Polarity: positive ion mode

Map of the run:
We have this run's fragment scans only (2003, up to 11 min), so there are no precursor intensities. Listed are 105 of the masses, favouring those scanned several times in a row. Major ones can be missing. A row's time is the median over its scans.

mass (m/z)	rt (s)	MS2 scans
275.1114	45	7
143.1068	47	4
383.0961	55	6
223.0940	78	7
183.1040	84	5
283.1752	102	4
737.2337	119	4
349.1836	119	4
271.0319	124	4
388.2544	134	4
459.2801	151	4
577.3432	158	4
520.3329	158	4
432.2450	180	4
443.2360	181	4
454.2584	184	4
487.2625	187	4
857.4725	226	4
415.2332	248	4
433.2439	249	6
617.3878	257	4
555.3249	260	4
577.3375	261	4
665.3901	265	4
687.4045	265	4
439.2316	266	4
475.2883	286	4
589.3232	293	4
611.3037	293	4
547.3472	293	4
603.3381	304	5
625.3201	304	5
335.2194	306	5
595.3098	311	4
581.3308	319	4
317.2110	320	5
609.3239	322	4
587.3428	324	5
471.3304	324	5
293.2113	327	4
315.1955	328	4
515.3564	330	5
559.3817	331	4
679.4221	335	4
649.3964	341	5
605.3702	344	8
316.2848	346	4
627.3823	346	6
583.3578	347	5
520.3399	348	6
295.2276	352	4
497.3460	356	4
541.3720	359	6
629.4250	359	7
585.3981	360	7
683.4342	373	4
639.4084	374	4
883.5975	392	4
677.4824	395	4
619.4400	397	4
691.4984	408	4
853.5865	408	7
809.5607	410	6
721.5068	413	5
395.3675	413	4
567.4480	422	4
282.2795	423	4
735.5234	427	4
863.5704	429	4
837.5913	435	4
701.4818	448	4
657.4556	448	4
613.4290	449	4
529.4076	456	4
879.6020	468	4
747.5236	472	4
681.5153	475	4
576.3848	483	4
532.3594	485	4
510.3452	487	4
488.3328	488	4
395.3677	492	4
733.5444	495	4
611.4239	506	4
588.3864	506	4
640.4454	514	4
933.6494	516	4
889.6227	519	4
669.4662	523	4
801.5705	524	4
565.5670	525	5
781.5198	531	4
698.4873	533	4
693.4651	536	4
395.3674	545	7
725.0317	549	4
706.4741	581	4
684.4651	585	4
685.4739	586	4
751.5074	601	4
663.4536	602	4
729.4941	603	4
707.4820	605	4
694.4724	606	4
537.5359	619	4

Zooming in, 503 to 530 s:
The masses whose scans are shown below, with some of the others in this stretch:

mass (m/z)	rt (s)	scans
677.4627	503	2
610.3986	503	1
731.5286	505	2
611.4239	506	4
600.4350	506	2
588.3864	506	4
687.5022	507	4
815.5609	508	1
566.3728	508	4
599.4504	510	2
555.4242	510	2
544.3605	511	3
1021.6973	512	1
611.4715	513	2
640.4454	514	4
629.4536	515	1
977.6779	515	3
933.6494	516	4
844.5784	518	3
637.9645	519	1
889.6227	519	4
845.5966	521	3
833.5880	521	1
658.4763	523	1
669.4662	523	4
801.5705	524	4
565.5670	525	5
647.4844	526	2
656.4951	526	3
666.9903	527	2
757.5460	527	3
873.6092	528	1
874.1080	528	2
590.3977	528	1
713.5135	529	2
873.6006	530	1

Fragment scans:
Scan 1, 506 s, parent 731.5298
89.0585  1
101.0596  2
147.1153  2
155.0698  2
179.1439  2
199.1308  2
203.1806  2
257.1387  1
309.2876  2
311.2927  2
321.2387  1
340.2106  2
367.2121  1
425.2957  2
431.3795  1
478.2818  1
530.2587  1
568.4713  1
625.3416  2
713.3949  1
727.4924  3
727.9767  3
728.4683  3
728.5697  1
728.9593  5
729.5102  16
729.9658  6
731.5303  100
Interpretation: Low-mass fragments fit 155.0698 C8H11O3+, 101.0596 C5H9O2+.

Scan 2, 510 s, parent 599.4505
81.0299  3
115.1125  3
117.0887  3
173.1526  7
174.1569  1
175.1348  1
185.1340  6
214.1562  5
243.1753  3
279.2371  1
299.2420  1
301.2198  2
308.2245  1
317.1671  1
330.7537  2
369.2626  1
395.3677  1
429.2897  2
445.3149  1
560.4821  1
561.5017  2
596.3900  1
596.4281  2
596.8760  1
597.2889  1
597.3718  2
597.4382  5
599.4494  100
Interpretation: Not annotated.

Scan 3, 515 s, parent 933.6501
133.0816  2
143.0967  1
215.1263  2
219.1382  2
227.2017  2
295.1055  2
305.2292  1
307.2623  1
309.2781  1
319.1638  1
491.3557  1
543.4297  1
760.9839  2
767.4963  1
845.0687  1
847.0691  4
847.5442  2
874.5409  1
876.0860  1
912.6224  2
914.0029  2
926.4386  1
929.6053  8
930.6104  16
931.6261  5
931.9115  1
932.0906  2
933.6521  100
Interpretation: Ion formula probably C48H94NaO15+. Another ion of the same compound would help confirm this.

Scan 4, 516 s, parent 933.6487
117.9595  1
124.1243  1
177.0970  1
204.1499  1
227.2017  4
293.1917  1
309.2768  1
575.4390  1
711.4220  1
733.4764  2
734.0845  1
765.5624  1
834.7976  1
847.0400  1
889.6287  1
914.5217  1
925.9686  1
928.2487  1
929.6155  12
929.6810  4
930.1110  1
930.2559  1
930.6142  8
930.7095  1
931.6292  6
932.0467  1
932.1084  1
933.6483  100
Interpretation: Ion formula probably C48H94NaO15+. Another ion of the same compound would help confirm this.

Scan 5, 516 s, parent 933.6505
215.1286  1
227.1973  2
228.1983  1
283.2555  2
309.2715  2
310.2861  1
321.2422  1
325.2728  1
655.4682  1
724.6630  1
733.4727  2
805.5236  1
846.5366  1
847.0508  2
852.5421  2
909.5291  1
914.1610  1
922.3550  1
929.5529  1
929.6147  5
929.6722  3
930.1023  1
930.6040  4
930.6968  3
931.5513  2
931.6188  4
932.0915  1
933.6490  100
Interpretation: Ion formula probably C48H94NaO15+. Another ion of the same compound would help confirm this.

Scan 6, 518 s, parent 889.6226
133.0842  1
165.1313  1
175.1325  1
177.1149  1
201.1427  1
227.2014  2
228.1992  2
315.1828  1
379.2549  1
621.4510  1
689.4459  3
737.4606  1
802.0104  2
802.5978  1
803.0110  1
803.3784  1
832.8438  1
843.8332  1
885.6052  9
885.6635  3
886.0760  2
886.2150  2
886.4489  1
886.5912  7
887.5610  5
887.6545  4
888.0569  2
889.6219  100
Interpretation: Ion formula probably C46H90NaO14+. A better scan would help confirm this.

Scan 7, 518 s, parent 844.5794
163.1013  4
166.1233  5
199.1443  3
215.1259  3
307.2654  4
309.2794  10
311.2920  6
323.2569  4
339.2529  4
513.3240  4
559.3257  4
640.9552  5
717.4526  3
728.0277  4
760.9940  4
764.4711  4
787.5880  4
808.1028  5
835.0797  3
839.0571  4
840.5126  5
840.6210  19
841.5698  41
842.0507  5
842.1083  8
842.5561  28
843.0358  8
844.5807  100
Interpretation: Ion formula probably C47H84NNaO8P+. Another ion of the same compound would help confirm this.

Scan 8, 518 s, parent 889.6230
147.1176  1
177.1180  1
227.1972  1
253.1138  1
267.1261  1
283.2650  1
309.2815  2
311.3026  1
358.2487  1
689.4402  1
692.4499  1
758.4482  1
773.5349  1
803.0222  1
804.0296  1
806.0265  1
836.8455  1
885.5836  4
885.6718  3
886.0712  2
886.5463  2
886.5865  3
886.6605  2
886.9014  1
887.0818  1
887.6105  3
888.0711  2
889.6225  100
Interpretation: Ion formula probably C46H90NaO14+. A better scan would help confirm this.

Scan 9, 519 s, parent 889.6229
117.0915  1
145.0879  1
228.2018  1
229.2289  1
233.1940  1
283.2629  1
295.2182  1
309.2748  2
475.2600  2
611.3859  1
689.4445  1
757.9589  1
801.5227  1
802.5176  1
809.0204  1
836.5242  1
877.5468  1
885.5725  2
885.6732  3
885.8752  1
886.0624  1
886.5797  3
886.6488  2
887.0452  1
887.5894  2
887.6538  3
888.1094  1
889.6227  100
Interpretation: Ion formula probably C46H90NaO14+. A better scan would help confirm this.

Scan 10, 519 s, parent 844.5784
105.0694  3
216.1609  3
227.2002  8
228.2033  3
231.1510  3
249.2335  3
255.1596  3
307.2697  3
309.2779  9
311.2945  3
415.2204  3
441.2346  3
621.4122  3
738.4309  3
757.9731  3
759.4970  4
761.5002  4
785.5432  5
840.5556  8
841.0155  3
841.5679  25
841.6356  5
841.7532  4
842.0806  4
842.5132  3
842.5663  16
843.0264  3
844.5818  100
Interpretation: Ion formula probably C47H84NNaO8P+. Another ion of the same compound would help confirm this.

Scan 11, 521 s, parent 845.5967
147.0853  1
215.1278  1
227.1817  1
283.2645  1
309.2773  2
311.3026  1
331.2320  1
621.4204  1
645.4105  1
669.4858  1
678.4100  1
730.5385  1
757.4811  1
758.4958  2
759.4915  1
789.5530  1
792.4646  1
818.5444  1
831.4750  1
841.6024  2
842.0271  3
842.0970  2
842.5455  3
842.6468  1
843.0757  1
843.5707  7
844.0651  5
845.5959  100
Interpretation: Ion formula probably C44H86NaO13+. A better scan would help confirm this.

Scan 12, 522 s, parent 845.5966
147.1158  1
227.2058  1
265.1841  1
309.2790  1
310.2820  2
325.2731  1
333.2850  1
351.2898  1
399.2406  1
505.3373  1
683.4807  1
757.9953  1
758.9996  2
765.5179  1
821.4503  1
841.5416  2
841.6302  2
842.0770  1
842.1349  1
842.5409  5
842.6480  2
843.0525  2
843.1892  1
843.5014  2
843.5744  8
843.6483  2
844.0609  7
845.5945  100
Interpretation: Ion formula probably C44H86NaO13+. A better scan would help confirm this.

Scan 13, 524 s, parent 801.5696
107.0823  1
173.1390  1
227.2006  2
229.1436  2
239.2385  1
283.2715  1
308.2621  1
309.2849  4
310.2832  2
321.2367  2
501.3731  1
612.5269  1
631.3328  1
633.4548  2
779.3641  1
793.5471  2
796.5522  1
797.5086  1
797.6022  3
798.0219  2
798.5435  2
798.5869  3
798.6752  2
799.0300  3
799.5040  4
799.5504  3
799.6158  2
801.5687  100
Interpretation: Ion formula probably C42H82NaO12+. A better scan would help confirm this.

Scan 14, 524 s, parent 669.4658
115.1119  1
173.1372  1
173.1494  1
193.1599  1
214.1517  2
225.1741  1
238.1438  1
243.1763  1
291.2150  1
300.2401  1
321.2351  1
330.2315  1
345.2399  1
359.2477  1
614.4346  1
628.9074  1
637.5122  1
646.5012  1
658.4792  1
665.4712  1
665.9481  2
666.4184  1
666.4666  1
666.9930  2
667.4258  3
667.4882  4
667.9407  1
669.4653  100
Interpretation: Low-mass fragments fit 115.1119 C7H15O+.

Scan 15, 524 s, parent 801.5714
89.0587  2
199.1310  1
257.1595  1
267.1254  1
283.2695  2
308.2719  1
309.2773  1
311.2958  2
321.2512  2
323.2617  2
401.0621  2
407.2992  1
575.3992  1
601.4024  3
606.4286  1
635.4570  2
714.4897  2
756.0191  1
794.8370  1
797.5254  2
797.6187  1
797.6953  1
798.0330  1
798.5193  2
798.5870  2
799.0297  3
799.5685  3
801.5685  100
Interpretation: Ion formula probably C42H82NaO12+. A better scan would help confirm this.

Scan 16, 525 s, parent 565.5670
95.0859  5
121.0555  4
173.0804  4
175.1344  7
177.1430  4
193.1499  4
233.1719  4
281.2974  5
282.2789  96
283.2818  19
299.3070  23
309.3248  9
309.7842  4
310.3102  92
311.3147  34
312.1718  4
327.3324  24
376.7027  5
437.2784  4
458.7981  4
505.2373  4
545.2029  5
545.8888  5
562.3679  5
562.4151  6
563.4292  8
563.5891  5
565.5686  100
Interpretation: Likely N-[2-(hexadecanoylamino)ethyl]octadecanamide, CCCCCCCCCCCCCCCCCC(=O)NCCNC(=O)CCCCCCCCCCCCCCC or a close isomer (C36H72N2O2, [M+H]+). Likely class: Fatty Acyls. A better scan would help confirm this.
Peak formulas, by exact mass: 565.5686 = C36H73N2O2+ (precursor) | 310.3102 = C20H40NO+ | 309.3248 = C20H41N2+ | 282.2789 = C18H36NO+ | 95.0859 = C7H11+

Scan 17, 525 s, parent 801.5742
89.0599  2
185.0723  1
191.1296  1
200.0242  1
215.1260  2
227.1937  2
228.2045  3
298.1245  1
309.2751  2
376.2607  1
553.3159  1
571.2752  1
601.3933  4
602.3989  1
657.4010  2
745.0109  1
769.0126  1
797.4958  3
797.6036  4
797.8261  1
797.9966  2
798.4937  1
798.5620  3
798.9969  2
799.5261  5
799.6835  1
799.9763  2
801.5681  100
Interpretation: Ion formula probably C42H82NaO12+. A better scan would help confirm this.

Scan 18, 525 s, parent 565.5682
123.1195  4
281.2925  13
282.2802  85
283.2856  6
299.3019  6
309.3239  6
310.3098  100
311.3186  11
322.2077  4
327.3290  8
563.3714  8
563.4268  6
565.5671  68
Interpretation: Tentatively N-[2-(hexadecanoylamino)ethyl]octadecanamide, CCCCCCCCCCCCCCCCCC(=O)NCCNC(=O)CCCCCCCCCCCCCCC or a related isomer (C36H72N2O2, [M+H]+). A better scan would help confirm this.
Peak formulas, by exact mass: 565.5671 = C36H73N2O2+ (precursor) | 310.3098 = C20H40NO+

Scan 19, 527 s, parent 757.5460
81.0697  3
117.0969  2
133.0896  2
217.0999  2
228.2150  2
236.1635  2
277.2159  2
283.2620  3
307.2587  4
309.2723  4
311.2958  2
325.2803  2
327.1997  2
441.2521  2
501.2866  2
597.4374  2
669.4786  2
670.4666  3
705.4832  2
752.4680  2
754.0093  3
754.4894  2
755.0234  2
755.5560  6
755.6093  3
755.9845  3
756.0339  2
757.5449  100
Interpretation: Ion formula probably C40H78NaO11+. Another ion of the same compound would help confirm this.

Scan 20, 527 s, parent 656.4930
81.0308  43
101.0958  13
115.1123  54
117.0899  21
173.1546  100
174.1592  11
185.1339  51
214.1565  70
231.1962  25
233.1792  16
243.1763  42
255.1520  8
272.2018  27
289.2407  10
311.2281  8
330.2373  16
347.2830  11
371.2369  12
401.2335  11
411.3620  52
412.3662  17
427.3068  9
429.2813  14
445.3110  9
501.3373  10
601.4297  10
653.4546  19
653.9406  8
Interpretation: Low-mass fragments fit 115.1123 C7H15O+, 101.0958 C6H13O+.

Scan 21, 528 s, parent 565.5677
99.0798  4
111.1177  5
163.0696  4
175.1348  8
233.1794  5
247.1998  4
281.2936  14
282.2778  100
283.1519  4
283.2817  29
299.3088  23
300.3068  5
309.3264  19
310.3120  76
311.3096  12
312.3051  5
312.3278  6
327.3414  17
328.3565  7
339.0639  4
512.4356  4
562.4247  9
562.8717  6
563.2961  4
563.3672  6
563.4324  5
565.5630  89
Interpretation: Ion formula probably C36H73N2O2+.

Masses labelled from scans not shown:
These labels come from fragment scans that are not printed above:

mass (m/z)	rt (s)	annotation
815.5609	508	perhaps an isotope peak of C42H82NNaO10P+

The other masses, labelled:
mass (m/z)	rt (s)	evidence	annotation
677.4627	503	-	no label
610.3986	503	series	likely a PEG-type polymer or detergent, one of a series 44.026 Da apart in neutral mass
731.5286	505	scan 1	no label
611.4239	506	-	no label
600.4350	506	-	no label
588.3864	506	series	likely a PEG-type polymer or detergent, one of a series 44.026 Da apart in neutral mass
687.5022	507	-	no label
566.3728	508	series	likely a PEG-type polymer or detergent, one of a series 44.026 Da apart in neutral mass
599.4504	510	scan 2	no label
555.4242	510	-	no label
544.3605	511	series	likely a PEG-type polymer or detergent, one of a series 44.026 Da apart in neutral mass
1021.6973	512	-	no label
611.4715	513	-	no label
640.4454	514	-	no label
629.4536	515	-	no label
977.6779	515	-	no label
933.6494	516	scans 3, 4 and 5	tentatively C48H94NaO15+
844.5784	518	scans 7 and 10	tentatively C47H84NNaO8P+
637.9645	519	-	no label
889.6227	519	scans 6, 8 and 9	tentatively C46H90NaO14+
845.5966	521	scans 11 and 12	tentatively C44H86NaO13+
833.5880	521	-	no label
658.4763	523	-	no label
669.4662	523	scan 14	no label
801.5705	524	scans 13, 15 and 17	tentatively C42H82NaO12+
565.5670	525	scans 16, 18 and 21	likely N-[2-(hexadecanoylamino)ethyl]octadecanamide or an isomer, C36H72N2O2 [M+H]+, usually a lab contaminant
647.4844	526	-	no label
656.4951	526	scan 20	no label
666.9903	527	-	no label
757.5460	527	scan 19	tentatively C40H78NaO11+
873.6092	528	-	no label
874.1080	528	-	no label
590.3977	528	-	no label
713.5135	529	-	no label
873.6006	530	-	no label